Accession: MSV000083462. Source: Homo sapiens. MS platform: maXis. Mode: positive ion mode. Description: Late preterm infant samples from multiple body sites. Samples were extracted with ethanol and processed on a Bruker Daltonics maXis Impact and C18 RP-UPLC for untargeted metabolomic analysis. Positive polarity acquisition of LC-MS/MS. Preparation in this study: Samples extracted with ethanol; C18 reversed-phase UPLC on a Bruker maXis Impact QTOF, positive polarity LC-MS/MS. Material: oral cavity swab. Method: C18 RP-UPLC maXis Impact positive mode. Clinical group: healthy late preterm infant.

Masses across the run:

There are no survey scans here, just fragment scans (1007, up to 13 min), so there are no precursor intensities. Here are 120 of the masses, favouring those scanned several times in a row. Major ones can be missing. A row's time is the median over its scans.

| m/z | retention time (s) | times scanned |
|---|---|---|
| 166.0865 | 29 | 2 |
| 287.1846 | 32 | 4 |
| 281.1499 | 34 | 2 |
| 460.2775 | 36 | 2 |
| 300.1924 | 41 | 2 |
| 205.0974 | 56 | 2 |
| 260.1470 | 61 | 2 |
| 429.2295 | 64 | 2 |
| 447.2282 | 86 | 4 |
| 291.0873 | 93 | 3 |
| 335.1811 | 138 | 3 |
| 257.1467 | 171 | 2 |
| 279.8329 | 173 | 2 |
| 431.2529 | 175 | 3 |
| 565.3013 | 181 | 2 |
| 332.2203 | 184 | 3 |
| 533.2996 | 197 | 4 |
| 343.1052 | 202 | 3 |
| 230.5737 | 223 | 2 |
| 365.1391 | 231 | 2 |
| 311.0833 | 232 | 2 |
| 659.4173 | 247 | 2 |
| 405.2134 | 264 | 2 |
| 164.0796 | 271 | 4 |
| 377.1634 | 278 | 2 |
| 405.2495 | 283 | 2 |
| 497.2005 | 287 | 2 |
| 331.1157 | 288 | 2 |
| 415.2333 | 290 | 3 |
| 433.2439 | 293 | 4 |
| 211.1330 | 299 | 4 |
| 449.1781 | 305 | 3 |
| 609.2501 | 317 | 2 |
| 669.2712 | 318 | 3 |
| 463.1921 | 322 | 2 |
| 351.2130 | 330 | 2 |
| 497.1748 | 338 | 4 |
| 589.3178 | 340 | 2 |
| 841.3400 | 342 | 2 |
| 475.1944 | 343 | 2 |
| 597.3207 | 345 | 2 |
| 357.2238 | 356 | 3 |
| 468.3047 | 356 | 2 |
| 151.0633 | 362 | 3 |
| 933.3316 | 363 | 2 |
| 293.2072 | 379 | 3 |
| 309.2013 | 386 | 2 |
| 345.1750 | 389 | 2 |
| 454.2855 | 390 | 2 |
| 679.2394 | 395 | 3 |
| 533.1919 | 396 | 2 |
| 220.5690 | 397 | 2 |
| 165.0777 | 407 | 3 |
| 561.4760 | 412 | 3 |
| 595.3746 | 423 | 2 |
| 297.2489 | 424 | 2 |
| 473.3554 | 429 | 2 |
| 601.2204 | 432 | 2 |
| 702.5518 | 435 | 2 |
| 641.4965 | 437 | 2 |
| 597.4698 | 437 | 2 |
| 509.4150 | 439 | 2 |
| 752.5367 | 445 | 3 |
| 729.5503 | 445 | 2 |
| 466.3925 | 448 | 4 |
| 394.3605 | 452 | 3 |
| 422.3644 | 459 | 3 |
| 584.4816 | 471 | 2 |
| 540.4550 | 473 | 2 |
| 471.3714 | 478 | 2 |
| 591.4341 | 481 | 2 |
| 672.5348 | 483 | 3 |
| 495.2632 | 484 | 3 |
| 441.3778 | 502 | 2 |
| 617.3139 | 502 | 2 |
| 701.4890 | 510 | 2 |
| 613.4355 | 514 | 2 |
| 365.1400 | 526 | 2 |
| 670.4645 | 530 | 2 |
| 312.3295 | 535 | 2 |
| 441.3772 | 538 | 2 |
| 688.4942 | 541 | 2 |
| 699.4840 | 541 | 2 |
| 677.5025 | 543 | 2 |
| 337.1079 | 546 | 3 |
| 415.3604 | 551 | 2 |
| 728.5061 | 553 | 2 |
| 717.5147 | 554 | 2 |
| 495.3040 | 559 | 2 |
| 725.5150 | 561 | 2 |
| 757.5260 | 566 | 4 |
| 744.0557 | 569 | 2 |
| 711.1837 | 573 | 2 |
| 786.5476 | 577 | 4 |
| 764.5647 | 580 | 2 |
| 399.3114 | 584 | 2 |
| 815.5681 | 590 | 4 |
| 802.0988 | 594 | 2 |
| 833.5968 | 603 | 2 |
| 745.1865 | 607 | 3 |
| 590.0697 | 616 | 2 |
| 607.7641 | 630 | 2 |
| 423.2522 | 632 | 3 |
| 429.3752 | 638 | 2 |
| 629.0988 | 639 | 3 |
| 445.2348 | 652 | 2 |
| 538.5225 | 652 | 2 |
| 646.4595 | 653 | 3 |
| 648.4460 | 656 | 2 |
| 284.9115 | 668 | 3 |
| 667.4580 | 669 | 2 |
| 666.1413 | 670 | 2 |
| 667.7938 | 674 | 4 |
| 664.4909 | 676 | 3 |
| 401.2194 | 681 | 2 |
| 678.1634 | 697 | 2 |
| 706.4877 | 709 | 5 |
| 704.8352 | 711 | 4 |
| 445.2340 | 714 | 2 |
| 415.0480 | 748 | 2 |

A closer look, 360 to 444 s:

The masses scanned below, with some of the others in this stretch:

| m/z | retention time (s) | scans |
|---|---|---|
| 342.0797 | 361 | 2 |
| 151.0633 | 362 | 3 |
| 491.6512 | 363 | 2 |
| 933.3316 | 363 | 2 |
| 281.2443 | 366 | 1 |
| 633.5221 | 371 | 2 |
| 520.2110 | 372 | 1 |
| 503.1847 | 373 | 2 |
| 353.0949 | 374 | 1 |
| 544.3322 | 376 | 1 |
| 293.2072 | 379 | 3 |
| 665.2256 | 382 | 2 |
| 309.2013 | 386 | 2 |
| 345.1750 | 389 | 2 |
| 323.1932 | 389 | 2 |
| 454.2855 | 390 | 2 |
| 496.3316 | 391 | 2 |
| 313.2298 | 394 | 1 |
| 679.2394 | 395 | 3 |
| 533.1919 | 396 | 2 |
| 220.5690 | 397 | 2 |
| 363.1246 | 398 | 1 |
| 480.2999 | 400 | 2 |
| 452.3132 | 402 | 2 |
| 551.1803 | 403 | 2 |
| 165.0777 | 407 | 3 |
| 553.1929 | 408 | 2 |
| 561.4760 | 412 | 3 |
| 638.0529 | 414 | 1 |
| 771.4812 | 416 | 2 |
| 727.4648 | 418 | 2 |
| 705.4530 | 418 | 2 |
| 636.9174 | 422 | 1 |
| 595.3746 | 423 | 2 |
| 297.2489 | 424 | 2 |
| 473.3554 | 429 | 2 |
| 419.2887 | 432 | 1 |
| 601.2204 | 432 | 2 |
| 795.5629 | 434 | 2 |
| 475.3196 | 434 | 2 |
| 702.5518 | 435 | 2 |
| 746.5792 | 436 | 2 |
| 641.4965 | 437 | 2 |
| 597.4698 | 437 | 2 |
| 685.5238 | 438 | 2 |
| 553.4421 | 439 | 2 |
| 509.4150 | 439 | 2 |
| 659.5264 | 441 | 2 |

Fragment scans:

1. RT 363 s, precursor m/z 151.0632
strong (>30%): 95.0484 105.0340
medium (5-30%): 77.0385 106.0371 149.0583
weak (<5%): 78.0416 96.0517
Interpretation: Ion C6H7N4O+, likely [M+H]+ of C6H6N4O; structure open. A better scan would help confirm this. Confidence 0.84.

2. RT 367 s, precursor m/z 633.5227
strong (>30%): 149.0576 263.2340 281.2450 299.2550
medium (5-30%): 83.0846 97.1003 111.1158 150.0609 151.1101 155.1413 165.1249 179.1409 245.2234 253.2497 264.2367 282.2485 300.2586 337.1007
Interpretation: Small ions: 111.1158 C8H15+, 97.1003 C7H13+, 83.0846 C6H11+.

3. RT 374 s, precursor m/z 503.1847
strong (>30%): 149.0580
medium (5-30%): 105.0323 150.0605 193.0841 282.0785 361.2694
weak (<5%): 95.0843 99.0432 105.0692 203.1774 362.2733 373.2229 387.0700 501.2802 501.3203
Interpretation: Ranked ion formulas (unconfirmed): C25H31N2O7S+ 0.09.

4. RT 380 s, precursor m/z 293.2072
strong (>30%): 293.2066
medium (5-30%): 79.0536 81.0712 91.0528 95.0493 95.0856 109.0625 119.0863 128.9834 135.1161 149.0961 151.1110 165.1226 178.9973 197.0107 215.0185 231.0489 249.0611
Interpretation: Best ion formula, uncertain: C16H30NaO3+. A better scan would help confirm this.

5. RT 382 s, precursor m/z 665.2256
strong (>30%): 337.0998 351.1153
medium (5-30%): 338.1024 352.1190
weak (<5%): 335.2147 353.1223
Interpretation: Ranked ion formulas (unconfirmed): C35H37O13+ 0.19.

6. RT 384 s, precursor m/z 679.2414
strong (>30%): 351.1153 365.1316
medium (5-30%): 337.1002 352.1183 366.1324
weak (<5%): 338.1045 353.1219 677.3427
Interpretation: Ranked ion formulas (unconfirmed): C29H43O18+ 0.14; C36H39O13+ 0.10.

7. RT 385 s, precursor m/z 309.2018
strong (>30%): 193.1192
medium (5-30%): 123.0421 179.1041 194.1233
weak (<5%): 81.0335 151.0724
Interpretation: Ranked ion formulas (unconfirmed): C13H29N2O6+ 0.63. The first would be C13H28N2O6 as [M+H]+. Under C13H29N2O6+: fragment formulas: 193.1192 C7H17N2O4+, 179.1041 C6H15N2O4+, 123.0421 C2H7N2O4+.

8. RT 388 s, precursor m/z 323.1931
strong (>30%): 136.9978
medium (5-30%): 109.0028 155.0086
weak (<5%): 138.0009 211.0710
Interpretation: Ranked ion formulas (unconfirmed): C17H27N2O4+ 0.10.

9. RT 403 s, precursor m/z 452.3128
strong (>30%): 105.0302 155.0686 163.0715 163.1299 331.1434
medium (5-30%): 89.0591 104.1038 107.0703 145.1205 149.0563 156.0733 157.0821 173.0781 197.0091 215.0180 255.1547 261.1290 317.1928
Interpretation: Best ion formula, uncertain: C22H47NO6P+. This spectrum alone may not be enough to confirm it.

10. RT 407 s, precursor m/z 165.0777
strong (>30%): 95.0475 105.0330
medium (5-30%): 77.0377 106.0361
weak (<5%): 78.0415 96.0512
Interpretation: Ranked ion formulas (unconfirmed): C7H9N4O+ 0.84.

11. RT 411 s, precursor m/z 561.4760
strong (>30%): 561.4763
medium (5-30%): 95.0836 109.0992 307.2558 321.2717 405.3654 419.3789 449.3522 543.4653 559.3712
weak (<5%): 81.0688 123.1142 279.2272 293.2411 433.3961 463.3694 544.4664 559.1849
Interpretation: Neutral losses: H2O to 543.4653.

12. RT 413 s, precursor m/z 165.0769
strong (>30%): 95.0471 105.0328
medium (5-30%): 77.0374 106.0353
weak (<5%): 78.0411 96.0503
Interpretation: Ranked ion formulas (unconfirmed): C7H9N4O+ 0.84.

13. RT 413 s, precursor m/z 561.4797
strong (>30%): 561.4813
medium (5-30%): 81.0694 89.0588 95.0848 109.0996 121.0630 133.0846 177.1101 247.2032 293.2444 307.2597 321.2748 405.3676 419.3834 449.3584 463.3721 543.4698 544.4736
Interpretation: Neutral losses: H2O to 543.4698. Small ions: 89.0588 C4H9O2+. Often a marker: 89.0588 (polyethylene glycol unit); isomers are possible.

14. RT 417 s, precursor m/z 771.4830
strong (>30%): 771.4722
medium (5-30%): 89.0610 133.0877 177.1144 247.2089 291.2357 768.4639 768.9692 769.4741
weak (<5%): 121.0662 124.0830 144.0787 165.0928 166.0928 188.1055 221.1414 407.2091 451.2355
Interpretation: Small ions: 89.0610 C4H9O2+. Often a marker: 89.0610 (polyethylene glycol unit); isomers are possible.

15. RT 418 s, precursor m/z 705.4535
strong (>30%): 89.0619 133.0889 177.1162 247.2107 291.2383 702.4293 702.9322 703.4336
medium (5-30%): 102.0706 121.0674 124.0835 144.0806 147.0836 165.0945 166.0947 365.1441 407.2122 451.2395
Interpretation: Small ions: 89.0619 C4H9O2+. Often a marker: 89.0619 (polyethylene glycol unit); isomers are possible.

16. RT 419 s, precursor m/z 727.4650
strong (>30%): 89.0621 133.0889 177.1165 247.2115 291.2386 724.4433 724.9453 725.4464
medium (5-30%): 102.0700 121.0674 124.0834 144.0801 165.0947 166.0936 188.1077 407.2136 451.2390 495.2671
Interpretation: Best ion formula, uncertain: C37H68NaO12+. Another ion of the same compound would help confirm this.

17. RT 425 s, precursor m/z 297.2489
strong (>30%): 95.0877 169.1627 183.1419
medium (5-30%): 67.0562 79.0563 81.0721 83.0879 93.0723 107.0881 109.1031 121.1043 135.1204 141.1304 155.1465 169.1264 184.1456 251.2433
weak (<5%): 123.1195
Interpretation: Neutral losses: CH2O2 to 251.2433. Small ions: 95.0877 C7H11+, 79.0563 C6H7+, 67.0562 C5H7+.

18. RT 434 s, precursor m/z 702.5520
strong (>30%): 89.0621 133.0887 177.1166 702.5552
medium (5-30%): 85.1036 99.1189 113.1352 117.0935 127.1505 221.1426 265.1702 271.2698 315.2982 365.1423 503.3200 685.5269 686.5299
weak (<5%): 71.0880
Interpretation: Neutral losses: NH3 to 685.5269. Small ions: 99.1189 C7H15+.

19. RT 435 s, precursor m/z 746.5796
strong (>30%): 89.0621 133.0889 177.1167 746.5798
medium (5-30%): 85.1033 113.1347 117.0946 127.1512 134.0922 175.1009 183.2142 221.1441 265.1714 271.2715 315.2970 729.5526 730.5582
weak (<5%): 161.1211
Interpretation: Neutral losses: NH3 to 729.5526. Small ions: 113.1347 C8H17+, 85.1033 C6H13+.

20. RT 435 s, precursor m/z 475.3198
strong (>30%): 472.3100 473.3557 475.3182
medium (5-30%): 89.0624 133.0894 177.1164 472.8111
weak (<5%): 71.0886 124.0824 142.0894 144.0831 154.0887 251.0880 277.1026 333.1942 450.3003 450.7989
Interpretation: Best ion formula, uncertain: C27H43N2O5+. This spectrum alone may not be enough to confirm it. Much of the strong signal is not assigned to this ion.

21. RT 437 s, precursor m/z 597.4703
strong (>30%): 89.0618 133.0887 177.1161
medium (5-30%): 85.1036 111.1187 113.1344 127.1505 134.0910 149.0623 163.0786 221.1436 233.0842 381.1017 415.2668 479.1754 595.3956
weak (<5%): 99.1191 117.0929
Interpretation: Small ions: 113.1344 C8H17+, 111.1187 C8H15+, 89.0618 C4H9O2+. Often a marker: 89.0618 (polyethylene glycol unit); isomers are possible.

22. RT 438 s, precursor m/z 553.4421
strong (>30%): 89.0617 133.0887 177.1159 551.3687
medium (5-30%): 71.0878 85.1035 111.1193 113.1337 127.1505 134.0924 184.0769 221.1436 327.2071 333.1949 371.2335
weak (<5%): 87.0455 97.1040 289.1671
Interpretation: Best ion formula, uncertain: C28H61N2O8+. Another ion of the same compound would help confirm this. Confidence 0.87.
Assigned peaks:
- 289.1671 C14H25O6+
- 184.0769 C12H10NO+
- 113.1337 C8H17+
- 87.0455 C4H7O2+

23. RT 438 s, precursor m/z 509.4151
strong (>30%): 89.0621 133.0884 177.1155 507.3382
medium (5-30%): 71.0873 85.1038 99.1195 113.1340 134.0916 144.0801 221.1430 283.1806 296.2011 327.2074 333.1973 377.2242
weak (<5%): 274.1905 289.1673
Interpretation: Small ions: 113.1340 C8H17+, 71.0873 C5H11+.

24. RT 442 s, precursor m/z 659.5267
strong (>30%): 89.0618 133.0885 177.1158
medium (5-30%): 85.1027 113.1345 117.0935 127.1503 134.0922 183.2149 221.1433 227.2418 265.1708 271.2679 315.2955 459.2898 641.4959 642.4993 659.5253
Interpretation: Best ion formula, uncertain: C39H72NaO6+. This spectrum alone may not be enough to confirm it. Much of the strong signal is not assigned to this ion.

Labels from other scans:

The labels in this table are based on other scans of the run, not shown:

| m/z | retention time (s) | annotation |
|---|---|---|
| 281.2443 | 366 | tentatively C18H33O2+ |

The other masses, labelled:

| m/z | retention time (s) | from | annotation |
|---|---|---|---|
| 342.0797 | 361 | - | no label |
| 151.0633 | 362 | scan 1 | probably C6H6N4O [M+H]+ |
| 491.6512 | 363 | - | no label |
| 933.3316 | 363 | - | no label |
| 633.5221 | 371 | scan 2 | no label |
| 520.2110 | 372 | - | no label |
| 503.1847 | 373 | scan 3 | no label |
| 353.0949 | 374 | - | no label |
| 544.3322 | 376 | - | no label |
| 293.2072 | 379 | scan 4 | tentatively C16H30NaO3+ |
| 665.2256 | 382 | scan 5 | no label |
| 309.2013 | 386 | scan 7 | no label |
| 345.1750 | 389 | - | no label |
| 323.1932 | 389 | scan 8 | no label |
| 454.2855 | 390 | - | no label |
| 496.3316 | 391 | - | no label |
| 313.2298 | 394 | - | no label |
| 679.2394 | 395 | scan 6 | no label |
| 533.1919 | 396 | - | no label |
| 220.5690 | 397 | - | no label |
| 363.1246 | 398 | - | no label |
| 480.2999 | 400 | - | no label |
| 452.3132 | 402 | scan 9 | tentatively C22H47NO6P+ |
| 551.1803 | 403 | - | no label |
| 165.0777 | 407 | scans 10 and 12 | no label |
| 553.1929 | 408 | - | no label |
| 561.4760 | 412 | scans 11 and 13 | no label |
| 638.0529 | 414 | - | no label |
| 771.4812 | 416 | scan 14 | no label |
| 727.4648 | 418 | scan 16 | tentatively C37H68NaO12+ |
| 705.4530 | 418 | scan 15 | no label |
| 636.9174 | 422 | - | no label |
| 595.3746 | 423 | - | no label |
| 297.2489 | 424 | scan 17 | no label |
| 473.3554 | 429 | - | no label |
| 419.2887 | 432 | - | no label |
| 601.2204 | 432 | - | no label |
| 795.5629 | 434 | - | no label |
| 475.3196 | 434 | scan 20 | tentatively C27H43N2O5+ (the spectrum may be mixed) |
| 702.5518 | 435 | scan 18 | no label |
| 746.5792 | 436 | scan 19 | no label |
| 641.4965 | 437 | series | likely a PEG-type polymer or detergent, in a series 44.026 Da apart in neutral mass |
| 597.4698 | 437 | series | likely a PEG-type polymer or detergent, in a series 44.026 Da apart in neutral mass |
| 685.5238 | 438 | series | likely a PEG-type polymer or detergent, in a series 44.026 Da apart in neutral mass |
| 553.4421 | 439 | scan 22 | tentatively C28H61N2O8+ |
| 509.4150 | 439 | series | likely a PEG-type polymer or detergent, in a series 44.026 Da apart in neutral mass |
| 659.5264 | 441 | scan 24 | tentatively C39H72NaO6+ (the spectrum may be mixed) |